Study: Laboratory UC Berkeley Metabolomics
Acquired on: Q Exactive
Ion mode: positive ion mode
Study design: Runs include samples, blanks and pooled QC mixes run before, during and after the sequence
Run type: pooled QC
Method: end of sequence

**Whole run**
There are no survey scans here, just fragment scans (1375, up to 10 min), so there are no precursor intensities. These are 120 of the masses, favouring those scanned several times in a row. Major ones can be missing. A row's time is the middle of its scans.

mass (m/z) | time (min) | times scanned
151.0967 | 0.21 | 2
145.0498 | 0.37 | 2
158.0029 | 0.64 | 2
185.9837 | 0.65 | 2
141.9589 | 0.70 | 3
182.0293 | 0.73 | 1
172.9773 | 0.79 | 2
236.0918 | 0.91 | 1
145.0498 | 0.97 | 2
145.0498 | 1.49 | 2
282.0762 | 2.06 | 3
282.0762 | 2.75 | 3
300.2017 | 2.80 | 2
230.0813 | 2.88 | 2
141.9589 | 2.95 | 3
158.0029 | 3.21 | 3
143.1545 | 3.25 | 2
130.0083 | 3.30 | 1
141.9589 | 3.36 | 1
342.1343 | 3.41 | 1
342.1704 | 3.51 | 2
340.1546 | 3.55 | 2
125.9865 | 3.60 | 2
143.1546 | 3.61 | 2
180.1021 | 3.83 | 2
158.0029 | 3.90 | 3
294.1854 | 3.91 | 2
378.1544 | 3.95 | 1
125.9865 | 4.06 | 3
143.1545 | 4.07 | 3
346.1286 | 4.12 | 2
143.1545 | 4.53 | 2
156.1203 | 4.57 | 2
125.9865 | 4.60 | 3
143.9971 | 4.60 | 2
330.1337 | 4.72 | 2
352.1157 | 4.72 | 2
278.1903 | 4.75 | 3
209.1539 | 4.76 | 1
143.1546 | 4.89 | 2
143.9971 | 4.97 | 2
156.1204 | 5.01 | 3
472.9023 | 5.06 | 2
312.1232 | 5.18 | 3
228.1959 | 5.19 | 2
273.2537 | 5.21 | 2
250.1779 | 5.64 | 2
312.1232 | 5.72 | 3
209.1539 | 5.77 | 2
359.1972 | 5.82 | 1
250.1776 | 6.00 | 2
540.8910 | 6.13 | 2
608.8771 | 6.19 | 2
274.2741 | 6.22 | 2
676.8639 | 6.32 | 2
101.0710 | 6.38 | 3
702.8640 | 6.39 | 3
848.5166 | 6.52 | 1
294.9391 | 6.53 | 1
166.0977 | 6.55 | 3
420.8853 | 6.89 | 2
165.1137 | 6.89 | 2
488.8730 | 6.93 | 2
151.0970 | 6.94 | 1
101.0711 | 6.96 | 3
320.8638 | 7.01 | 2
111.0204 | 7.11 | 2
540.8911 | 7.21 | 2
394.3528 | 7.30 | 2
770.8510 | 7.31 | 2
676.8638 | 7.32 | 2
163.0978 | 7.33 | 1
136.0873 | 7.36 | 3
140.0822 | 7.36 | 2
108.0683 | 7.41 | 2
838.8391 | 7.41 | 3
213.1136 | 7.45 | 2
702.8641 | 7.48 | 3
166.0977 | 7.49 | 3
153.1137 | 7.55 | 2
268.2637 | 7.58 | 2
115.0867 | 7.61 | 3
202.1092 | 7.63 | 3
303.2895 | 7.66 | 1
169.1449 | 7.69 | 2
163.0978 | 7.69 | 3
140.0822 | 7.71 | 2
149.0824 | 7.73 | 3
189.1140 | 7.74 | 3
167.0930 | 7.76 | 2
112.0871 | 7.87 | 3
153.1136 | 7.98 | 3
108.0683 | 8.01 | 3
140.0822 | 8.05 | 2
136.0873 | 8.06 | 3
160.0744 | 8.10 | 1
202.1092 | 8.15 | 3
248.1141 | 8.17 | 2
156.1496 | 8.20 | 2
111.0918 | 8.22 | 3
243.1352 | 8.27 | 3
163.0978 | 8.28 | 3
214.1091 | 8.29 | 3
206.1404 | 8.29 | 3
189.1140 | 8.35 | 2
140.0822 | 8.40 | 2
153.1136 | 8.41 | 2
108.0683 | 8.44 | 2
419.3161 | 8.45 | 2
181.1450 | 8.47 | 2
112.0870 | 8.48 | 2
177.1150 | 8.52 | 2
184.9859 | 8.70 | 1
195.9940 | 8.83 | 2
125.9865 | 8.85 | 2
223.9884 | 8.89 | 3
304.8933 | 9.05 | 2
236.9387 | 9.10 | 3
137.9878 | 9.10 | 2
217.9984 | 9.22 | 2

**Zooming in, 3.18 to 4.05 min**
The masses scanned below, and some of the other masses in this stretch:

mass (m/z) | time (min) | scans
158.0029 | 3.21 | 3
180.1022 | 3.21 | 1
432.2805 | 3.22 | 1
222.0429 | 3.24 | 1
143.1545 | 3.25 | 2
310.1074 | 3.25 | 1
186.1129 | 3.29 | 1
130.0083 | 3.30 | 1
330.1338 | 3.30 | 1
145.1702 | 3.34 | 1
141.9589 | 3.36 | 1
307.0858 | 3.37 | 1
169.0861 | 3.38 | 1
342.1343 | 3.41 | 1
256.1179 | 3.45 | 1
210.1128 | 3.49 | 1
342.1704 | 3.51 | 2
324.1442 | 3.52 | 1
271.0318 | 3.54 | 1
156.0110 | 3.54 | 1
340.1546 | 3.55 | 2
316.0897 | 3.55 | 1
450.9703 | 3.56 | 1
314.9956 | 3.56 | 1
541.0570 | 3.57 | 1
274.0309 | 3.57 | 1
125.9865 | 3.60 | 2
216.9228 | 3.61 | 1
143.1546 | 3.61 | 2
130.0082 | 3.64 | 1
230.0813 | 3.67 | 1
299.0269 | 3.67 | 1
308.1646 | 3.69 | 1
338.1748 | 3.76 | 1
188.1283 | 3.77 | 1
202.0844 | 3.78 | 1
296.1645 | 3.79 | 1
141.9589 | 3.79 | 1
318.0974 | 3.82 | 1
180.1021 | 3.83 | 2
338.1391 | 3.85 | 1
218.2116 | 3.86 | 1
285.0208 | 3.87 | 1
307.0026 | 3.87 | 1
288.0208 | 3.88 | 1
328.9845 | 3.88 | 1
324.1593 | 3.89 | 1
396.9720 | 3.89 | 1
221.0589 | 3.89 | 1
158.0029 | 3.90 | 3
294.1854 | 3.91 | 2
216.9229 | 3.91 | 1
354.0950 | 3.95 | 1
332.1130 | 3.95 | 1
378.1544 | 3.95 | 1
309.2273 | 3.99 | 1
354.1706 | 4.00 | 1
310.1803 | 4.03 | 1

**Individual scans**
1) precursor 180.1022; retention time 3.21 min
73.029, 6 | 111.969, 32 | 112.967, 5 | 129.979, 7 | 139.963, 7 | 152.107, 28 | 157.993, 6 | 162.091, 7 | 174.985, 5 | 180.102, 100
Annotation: Likely formula C10H13NO2 ([M+H]+, ion C10H14NO2+).

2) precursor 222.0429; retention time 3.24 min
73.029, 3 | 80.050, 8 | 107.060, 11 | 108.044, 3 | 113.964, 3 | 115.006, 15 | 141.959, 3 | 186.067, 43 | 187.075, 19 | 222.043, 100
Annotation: Tentative composition C10H9ClN3O+. Estimated probability 0.65.
Fragment ions: 222.043 C10H9ClN3O+ (precursor); 187.075 C10H9N3O+•; 186.067 C10H8N3O+ loss of HCl; 115.006 C4H4ClN2+; 108.044 C6H6NO+; 107.060 C6H7N2+; 80.050 C5H6N+

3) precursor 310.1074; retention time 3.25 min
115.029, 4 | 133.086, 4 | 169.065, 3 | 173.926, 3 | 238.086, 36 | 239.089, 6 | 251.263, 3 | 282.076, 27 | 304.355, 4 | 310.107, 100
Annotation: Tentative composition C18H16NO4+. Another ion of the same compound would help confirm this. Estimated probability 0.67.
Fragment ions: 310.107 C18H16NO4+ (precursor); 282.076 C16H12NO4+ loss of C2H4; 238.086 C15H12NO2+ loss of C3H4O2; 169.065 C12H9O+

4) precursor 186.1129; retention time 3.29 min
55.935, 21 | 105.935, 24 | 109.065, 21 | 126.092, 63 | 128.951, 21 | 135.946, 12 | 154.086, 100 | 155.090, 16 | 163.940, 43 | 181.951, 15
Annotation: Ion formula C9H16NO3+; adduct and structure open. Another ion of the same compound would help confirm this. Estimated probability 0.94.
Fragment ions: 154.086 C8H12NO2+ loss of CH4O; 109.065 C7H9O+ loss of C2H7NO2

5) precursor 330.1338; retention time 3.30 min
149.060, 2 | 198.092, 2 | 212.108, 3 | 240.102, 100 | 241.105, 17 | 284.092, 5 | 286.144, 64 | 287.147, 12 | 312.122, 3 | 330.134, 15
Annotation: Likely formula C18H19NO5 ([M+H]+, ion C18H20NO5+). Estimated probability 0.74.
Fragment ions: 330.134 C18H20NO5+ (precursor); 286.144 C17H20NO3+ loss of CO2; 284.092 C16H14NO4+ loss of C2H6O; 240.102 C15H14NO2+ loss of C3H6O3

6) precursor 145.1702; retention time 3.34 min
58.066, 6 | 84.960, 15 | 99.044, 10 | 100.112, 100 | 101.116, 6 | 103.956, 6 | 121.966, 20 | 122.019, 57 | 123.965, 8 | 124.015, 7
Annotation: Likely formula C8H20N2 ([M+H]+, ion C8H21N2+). Estimated probability 0.92.
Fragment ions: 100.112 C6H14N+ loss of C2H7N; 58.066 C3H8N+ loss of C5H13N

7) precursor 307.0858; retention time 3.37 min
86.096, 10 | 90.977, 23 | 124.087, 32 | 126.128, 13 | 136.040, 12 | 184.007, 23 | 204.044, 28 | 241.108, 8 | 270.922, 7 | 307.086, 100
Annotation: Likely formula C13H14N4O3S ([M+H]+, ion C13H15N4O3S+). Estimated probability 0.85.
Ranked candidates for C13H14N4O3S [M+H]+: formylsulfamethin, Cc1cc(NS(=O)(=O)c2ccc(NC=O)cc2)nc(C)n1, p=0.34; C=Nc1ccc(S(=O)(=O)Nc2nc(C)cc(C)n2)c(O)c1 (in silico), p=0.04; C=Nc1ccc(S(=O)(=O)Nc2nc(C)cc(C)n2)cc1O (in silico), p=0.04; not listed, p=0.58
Fragment ions: 307.086 C13H15N4O3S+ (precursor); 241.108 C13H13N4O+ loss of H2O2S; 204.044 C6H10N3O3S+; 184.007 C7H6NO3S+; 136.040 C7H6NO2+; 124.087 C6H10N3+

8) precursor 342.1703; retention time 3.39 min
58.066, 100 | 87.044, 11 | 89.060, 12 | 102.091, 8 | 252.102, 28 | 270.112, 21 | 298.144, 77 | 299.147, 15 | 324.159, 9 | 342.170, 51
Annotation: Ion formula C20H24NO4+; adduct and structure open. Estimated probability 1.00.
Fragment ions: 342.170 C20H24NO4+ (precursor); 324.159 C20H22NO3+ loss of H2O; 298.144 C18H20NO3+ loss of C2H4O; 270.112 C16H16NO3+ loss of C4H8O; 252.102 C16H14NO2+ loss of C4H10O2; 102.091 C5H12NO+; 87.044 C4H7O2+; 58.066 C3H8N+

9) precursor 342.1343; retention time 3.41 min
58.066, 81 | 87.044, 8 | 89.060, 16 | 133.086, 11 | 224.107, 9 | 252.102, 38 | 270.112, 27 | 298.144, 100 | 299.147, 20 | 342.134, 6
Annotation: Neutral losses: CO2 to 298.144. Candidate ion formulas, none certain: C19H20NO5+ 0.62. Under C19H20NO5+: fragment formulas: 298.144 C18H20NO3+, 270.112 C16H16NO3+, 252.102 C16H14NO2+, 224.107 C15H14NO+, 87.044 C4H7O2+, 58.066 C3H8N+.

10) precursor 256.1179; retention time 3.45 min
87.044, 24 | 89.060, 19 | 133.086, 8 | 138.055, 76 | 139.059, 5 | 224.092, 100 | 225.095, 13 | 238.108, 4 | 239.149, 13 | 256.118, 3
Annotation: Likely formula C12H17NO5 ([M+H]+, ion C12H18NO5+). Estimated probability 0.94.
Fragment ions: 256.118 C12H18NO5+ (precursor); 224.092 C11H14NO4+ loss of CH4O; 138.055 C7H8NO2+; 133.086 C6H13O3+; 89.060 C4H9O2+; 87.044 C4H7O2+

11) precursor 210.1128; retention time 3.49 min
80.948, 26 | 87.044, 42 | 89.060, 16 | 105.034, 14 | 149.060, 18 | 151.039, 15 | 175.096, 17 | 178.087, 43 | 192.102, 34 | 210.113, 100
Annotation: Ion formula C11H16NO3+; adduct and structure open. Estimated probability 0.98.
Fragment ions: 210.113 C11H16NO3+ (precursor); 192.102 C11H14NO2+ loss of H2O; 178.087 C10H12NO2+ loss of CH4O; 151.039 C8H7O3+ loss of C3H9N; 149.060 C9H9O2+ loss of C2H7NO; 105.034 C7H5O+; 87.044 C4H7O2+

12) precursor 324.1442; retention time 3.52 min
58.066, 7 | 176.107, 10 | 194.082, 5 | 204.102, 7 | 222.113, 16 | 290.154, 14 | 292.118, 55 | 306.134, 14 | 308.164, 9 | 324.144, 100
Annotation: Ion formula C16H22NO6+; adduct and structure open. Estimated probability 1.00.
Fragment ions: 324.144 C16H22NO6+ (precursor); 306.134 C16H20NO5+ loss of H2O; 292.118 C15H18NO5+ loss of CH4O; 222.113 C12H16NO3+; 204.102 C12H14NO2+; 194.082 C10H12NO3+; 176.107 C11H14NO+; 58.066 C3H8N+

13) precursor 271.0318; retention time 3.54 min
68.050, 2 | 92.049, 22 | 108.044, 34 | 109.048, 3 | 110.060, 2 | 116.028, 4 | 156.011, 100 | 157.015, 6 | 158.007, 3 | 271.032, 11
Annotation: C9H10N4O2S2, seen as [M+H]+. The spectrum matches sulfamethizole, Cc1nnc(NS(=O)(=O)c2ccc(N)cc2)s1 (MSI level 2).
Fragment ions: 271.032 C9H11N4O2S2+ (precursor); 156.011 C6H6NO2S+; 116.028 C3H6N3S+; 108.044 C6H6NO+; 92.049 C6H6N+

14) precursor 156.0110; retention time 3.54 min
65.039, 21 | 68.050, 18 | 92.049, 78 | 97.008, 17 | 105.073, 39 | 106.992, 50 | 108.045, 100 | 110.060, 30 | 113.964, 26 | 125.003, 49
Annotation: Tentative composition C6H6NO2S+. Estimated probability 0.87.
Fragment ions: 113.964 C3NO2S+ loss of C3H6; 108.045 C6H6NO+ loss of OS; 92.049 C6H6N+ loss of O2S; 68.050 C4H6N+ loss of C2O2S; 65.039 C5H5+ loss of CHNO2S

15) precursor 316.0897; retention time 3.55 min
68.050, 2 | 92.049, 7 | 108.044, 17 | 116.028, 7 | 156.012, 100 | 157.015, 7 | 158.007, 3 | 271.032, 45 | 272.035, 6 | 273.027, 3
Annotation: Neutral losses: C2H7N to 271.032. Fragments with one fitting formula: 108.044 C6H6NO+, 92.049 C6H6N+.

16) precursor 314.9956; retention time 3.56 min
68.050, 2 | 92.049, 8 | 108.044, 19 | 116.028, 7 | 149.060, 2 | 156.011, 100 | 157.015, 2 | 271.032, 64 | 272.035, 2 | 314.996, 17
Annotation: Elutes with scan 13, and together they fit one molecule, C9H10N4O2S2, as [M+H]+ there and [M+2Na-H]+ here. Without that clue: Fragments with one fitting formula: 108.044 C6H6NO+, 92.049 C6H6N+.

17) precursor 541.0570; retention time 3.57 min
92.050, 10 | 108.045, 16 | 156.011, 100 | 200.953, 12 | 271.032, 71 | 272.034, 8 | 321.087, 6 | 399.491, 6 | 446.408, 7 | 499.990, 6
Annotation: Appears at about the same time as scan 13, and the two masses fit one molecule, C9H10N4O2S2, as [M+H]+ there and [2M+H]+ here. From this scan alone: The ion at 271.032 would be the monomer if this is a proton-bound dimer. Fragments with one fitting formula: 108.045 C6H6NO+, 92.050 C6H6N+.

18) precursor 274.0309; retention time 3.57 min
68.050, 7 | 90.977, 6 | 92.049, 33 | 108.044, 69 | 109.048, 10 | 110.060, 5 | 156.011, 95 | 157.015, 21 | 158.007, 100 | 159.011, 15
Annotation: Fragments with one fitting formula: 108.044 C6H6NO+, 92.049 C6H6N+, 68.050 C4H6N+.

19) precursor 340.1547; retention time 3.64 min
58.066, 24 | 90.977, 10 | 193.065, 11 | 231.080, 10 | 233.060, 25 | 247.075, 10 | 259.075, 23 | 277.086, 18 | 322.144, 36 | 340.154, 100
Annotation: Likely formula C20H21NO4 ([M+H]+, ion C20H22NO4+). Estimated probability 0.92.
Fragment ions: 340.154 C20H22NO4+ (precursor); 322.144 C20H20NO3+ loss of H2O; 277.086 C18H13O3+; 259.075 C18H11O2+; 247.075 C17H11O2+; 231.080 C17H11O+; 193.065 C14H9O+; 58.066 C3H8N+

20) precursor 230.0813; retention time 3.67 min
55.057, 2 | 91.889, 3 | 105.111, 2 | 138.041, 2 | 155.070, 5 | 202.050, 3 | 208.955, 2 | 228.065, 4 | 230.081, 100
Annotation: Tentative composition C13H12NO3+.

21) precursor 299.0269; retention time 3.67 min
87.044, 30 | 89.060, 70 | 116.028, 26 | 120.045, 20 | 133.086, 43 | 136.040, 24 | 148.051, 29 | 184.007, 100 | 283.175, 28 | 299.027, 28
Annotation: Likely formula C10H10N4O3S2 ([M+H]+, ion C10H11N4O3S2+). Estimated probability 0.97.
Ranked candidates for C10H10N4O3S2 [M+H]+: Cc1nnc(NS(=O)(=O)c2ccc(NC=O)cc2)s1 (in silico), p=0.16; CN(c1nncs1)S(=O)(=O)c1ccc(NC=O)cc1 (in silico), p=0.04; not listed, p=0.80
Fragment ions: 299.027 C10H11N4O3S2+ (precursor); 184.007 C7H6NO3S+; 148.051 C7H6N3O+; 136.040 C7H6NO2+; 120.045 C7H6NO+; 116.028 C3H6N3S+; 87.044 C4H7O2+

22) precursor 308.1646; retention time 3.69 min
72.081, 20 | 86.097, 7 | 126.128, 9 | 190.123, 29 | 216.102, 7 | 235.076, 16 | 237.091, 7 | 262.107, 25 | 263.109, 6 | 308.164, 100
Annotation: Tentative composition C20H22NO2+. Estimated probability 0.51.
Fragment ions: 308.164 C20H22NO2+ (precursor); 237.091 C16H13O2+ loss of C4H9N; 235.076 C16H11O2+ loss of C4H11N; 216.102 C13H14NO2+ loss of C7H8; 190.123 C12H16NO+; 126.128 C8H16N+; 86.097 C5H12N+; 72.081 C4H10N+

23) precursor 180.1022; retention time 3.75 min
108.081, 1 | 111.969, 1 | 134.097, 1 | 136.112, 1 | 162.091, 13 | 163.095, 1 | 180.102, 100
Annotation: Likely formula C10H13NO2 ([M+H]+, ion C10H14NO2+). Estimated probability 0.97.
Fragment ions: 180.102 C10H14NO2+ (precursor); 162.091 C10H12NO+ loss of H2O; 136.112 C9H14N+ loss of CO2; 134.097 C9H12N+ loss of CH2O2; 108.081 C7H10N+ loss of C3H4O2

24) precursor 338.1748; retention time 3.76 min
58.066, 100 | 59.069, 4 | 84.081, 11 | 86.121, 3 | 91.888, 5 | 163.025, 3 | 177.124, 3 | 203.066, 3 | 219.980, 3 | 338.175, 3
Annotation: Candidate ion formulas, none certain: C21H24NO3+ 0.66. Under C21H24NO3+: fragment formulas: 84.081 C5H10N+, 58.066 C3H8N+.

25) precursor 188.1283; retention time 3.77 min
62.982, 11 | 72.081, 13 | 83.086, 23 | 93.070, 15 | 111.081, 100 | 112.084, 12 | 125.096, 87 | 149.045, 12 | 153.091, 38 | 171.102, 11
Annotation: Likely formula C9H14O3 ([M+NH4]+, ion C9H18NO3+). Estimated probability 0.91.
Ranked candidates for C9H14O3 [M+NH4]+: 5-acetyl-4,4,5-trimethyloxolan-2-one, CC(=O)C1(C)OC(=O)CC1(C)C, p=0.06; 7-acetyl-7-methyloxepan-2-one, CC(=O)C1(C)CCCCC(=O)O1, p=0.04; not listed, p=0.90
Fragment ions: 171.102 C9H15O3+ loss of NH3; 153.091 C9H13O2+ loss of H2O + NH3; 125.096 C8H13O+ loss of CH5NO2; 111.081 C7H11O+ loss of C2H7NO2; 93.070 C7H9+; 83.086 C6H11+

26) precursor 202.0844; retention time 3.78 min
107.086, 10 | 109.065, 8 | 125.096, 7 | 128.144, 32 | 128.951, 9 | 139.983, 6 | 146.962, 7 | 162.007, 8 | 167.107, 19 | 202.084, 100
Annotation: Appears at about the same time as scan 23, and together they fit one molecule, C10H13NO2, as [M+H]+ there and [M+Na]+ here. That would make the ion C10H13NNaO2+.

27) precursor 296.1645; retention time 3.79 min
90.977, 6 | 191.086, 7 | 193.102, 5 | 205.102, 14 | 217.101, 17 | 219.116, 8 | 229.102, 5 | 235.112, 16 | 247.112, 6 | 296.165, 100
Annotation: Likely formula C19H21NO2 ([M+H]+, ion C19H22NO2+). Estimated probability 0.94.
Fragment ions: 296.165 C19H22NO2+ (precursor); 247.112 C18H15O+; 235.112 C17H15O+ loss of C2H7NO; 229.102 C18H13+; 219.116 C17H15+ loss of C2H7NO2; 217.101 C17H13+; 205.102 C16H13+ loss of C3H9NO2; 193.102 C15H13+; 191.086 C15H11+

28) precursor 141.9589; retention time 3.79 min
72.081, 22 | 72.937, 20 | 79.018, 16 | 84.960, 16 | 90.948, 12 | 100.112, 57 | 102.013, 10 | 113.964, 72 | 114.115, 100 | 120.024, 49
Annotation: Likely iron adduct ion: FeC3H4NO2+. Estimated probability 0.97.

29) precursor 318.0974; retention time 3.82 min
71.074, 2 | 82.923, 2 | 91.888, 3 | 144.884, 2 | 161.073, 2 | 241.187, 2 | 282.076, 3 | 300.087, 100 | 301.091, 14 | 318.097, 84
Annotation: Neutral losses: H2O to 300.087. Candidate ion formulas, none certain: C16H16NO6+ 0.91. If right, neutral C16H15NO6, [M+H]+.

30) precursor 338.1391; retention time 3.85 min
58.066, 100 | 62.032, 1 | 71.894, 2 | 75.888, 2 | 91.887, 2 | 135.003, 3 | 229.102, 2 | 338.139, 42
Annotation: Tentative composition C20H20NO4+. Estimated probability 0.73.
Fragment ions: 338.139 C20H20NO4+ (precursor); 58.066 C3H8N+

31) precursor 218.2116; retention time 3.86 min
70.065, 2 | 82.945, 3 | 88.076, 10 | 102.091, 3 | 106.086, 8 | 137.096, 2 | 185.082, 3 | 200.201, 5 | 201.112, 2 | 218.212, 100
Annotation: Ion formula C12H28NO2+; adduct and structure open. Estimated probability 1.00.
Fragment ions: 218.212 C12H28NO2+ (precursor); 200.201 C12H26NO+ loss of H2O

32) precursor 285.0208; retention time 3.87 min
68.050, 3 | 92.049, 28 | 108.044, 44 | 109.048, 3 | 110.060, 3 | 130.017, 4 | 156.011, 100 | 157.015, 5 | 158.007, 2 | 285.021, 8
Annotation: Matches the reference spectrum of Sulfachloropyridazine. Formula C10H9ClN4O2S, ion [M+H]+, structure Nc1ccc(S(=O)(=O)Nc2ccc(Cl)nn2)cc1. Ambiguous: Sulfaclozine (Nc1ccc(S(=O)(=O)Nc2cncc(Cl)n2)cc1) fits too.
Fragment ions: 285.021 C10H10ClN4O2S+ (precursor); 156.011 C6H6NO2S+; 130.017 C4H5ClN3+; 110.060 C6H8NO+; 108.044 C6H6NO+; 92.049 C6H6N+; 68.050 C4H6N+

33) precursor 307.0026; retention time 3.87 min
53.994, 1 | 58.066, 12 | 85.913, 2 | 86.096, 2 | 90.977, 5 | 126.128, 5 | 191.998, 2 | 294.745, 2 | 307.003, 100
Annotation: Elutes with scan 32, and the two masses fit one molecule, C10H9ClN4O2S, as [M+H]+ there and [M+Na]+ here. The ion is then C10H9ClN4NaO2S+.

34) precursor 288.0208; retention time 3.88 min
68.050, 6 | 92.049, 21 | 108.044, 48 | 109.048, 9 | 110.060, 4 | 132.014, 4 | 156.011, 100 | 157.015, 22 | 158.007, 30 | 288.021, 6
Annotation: [M+H]+ of C10H10ClN3O3S; best candidate, uncertain: Cc1onc(NS(=O)(=O)c2ccc(N)cc2)c1Cl. Estimated probability 0.67.
Ranked candidates for C10H10ClN3O3S [M+H]+: Cc1onc(NS(=O)(=O)c2ccc(N)cc2)c1Cl, p=0.67; not listed, p=0.33
Fragment ions: 288.021 C10H11ClN3O3S+ (precursor); 156.011 C6H6NO2S+; 110.060 C6H8NO+; 108.044 C6H6NO+; 92.049 C6H6N+; 68.050 C4H6N+

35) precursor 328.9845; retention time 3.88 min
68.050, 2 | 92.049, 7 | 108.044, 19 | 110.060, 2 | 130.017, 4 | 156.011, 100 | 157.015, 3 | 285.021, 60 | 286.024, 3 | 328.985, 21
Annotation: Appears at about the same time as scan 32, and together they fit one molecule, C10H9ClN4O2S, as [M+H]+ there and [M+2Na-H]+ here. Without that clue: Fragments with one fitting formula: 108.044 C6H6NO+, 92.049 C6H6N+.

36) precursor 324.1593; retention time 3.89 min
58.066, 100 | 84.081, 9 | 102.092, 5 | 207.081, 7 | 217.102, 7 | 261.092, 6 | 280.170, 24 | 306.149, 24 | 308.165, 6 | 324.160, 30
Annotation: Likely formula C20H21NO3 ([M+H]+, ion C20H22NO3+). Estimated probability 0.76.
Ranked candidates for C20H21NO3 [M+H]+: CN(C)CCC=C1c2ccccc2COc2ccc(C(=O)O)cc21, p=0.40; not listed, p=0.60
Fragment ions: 324.160 C20H22NO3+ (precursor); 306.149 C20H20NO2+ loss of H2O; 280.170 C19H22NO+ loss of CO2; 261.092 C18H13O2+; 217.102 C17H13+; 207.081 C15H11O+; 102.092 C5H12NO+; 84.081 C5H10N+; 58.066 C3H8N+

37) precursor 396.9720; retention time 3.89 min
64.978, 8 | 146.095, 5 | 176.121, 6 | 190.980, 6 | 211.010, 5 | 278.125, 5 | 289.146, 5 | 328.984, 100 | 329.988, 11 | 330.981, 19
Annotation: Likely inorganic or metal-containing ion. Estimated probability 0.80.

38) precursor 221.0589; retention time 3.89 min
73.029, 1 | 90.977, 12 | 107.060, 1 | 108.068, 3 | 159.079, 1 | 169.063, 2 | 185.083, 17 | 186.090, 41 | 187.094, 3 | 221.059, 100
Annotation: Likely formula C10H9ClN4 ([M+H]+, ion C10H10ClN4+). Estimated probability 0.92.
Ranked candidates for C10H9ClN4 [M+H]+: 4-N-(5-chloropyrimidin-2-yl)benzene-1,4-diamine, Nc1ccc(Nc2ncc(Cl)cn2)cc1, p=0.27; Nc1ccc(Nc2nccc(Cl)n2)cc1 (in silico), p=0.12; 4-N-(6-chloropyridazin-3-yl)benzene-1,4-diamine, Nc1ccc(Nc2ccc(Cl)nn2)cc1, p=0.03; not listed, p=0.58
Fragment ions: 221.059 C10H10ClN4+ (precursor); 186.090 C10H10N4+•; 185.083 C10H9N4+ loss of HCl

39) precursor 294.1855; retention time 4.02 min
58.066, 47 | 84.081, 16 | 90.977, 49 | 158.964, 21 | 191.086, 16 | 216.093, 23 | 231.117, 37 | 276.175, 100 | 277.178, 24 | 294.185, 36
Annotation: Likely E-10-Hydroxyamitriptyline, CN(C)CCC=C1c2ccccc2CC(O)c2ccccc21 (C20H23NO, [M+H]+). Estimated probability 0.72.
Ranked candidates for C20H23NO [M+H]+: E-10-Hydroxyamitriptyline, CN(C)CCC=C1c2ccccc2CC(O)c2ccccc21, p=0.72; CN(C)CCCC1(O)c2ccccc2C=Cc2ccccc21, p=0.05; not listed, p=0.23
Fragment ions: 294.185 C20H24NO+ (precursor); 276.175 C20H22N+ loss of H2O; 231.117 C18H15+; 216.093 C17H12+•; 191.086 C15H11+; 84.081 C5H10N+; 58.066 C3H8N+ dimethyliminium

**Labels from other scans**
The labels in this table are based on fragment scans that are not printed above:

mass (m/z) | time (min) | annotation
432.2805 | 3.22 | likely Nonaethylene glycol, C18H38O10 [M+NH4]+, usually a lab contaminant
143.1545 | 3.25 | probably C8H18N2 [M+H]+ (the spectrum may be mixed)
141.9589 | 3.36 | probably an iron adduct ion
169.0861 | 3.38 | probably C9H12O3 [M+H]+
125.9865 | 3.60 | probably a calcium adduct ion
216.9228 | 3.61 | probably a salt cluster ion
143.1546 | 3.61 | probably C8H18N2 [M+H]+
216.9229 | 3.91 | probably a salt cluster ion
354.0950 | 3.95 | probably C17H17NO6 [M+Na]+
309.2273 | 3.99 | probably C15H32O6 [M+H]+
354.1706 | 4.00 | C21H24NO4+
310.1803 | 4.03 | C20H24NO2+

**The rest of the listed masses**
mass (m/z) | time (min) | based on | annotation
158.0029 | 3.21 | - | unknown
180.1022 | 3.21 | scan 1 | probably C10H13NO2 [M+H]+
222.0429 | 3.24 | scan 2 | tentatively C10H9ClN3O+
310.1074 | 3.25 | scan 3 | tentatively C18H16NO4+
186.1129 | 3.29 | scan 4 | probably C9H16NO3+
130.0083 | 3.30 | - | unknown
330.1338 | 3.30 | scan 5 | probably C18H19NO5 [M+H]+
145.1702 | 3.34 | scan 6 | probably C8H20N2 [M+H]+
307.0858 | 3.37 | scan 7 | probably C13H14N4O3S [M+H]+
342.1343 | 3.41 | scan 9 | unknown
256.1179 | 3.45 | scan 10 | probably C12H17NO5 [M+H]+
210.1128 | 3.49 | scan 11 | C11H16NO3+
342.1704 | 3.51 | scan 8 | C20H24NO4+
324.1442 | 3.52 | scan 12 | C16H22NO6+
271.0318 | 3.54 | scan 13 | putatively sulfamethizole, C9H10N4O2S2 [M+H]+, often an added standard
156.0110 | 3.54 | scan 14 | tentatively C6H6NO2S+
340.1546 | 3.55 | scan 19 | probably C20H21NO4 [M+H]+
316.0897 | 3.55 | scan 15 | unknown
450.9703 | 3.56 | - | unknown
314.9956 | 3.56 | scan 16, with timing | probably [M+2Na-H]+ of the molecule that gives 271.0318 (putatively sulfamethizole), often an added standard
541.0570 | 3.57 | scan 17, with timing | probably [2M+H]+ of the molecule that gives 271.0318 (putatively sulfamethizole), often an added standard
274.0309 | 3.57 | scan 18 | unknown
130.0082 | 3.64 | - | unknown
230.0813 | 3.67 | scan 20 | tentatively C13H12NO3+
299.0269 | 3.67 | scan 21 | probably C10H10N4O3S2 [M+H]+
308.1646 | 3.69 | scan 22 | tentatively C20H22NO2+
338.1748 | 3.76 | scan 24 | unknown
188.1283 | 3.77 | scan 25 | probably C9H14O3 [M+NH4]+
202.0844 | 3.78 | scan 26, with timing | probably [M+Na]+ of the molecule that gives 180.1021 (C10H13NO2)
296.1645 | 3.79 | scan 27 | probably C19H21NO2 [M+H]+
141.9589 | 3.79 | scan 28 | probably an iron adduct ion
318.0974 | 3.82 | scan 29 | unknown
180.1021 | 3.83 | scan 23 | probably C10H13NO2 [M+H]+
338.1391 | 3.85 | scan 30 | tentatively C20H20NO4+
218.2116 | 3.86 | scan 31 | C12H28NO2+
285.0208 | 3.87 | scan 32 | putatively Sulfachloropyridazine or an isomer, C10H9ClN4O2S [M+H]+, often an added standard
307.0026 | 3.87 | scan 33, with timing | probably [M+Na]+ of the molecule that gives 285.0208 (putatively Sulfachloropyridazine or an isomer), often an added standard
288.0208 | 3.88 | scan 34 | tentatively Cc1onc(NS(=O)(=O)c2ccc(N)cc2)c1Cl, C10H10ClN3O3S [M+H]+, often an added standard
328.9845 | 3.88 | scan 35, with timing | probably [M+2Na-H]+ of the molecule that gives 285.0208 (putatively Sulfachloropyridazine or an isomer), often an added standard
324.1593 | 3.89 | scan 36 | probably C20H21NO3 [M+H]+
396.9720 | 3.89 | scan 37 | probably an inorganic or metal-containing ion
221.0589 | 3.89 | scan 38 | probably C10H9ClN4 [M+H]+
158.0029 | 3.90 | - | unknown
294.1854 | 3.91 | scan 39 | likely E-10-Hydroxyamitriptyline, C20H23NO [M+H]+
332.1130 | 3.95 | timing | probably [M+H]+ of the molecule that gives 354.0950 (C17H17NO6)
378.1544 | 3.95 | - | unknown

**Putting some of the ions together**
- At 3.54 min, 3 masses probably come from one molecule, putatively sulfamethizole (C9H10N4O2S2), often an added standard: 271.0318 [M+H]+, 314.9956 [M+2Na-H]+ and 541.0570 [2M+H]+.
- At 3.83 min, 2 masses probably come from one molecule, C10H13NO2: 180.1021 [M+H]+ and 202.0844 [M+Na]+.
- At 3.87 min, 3 masses probably come from one molecule, putatively Sulfachloropyridazine or an isomer (C10H9ClN4O2S), often an added standard: 285.0208 [M+H]+, 307.0026 [M+Na]+ and 328.9845 [M+2Na-H]+.
- At 3.95 min, 2 masses probably come from one molecule, C17H17NO6: 354.0950 [M+Na]+ and 332.1130 [M+H]+.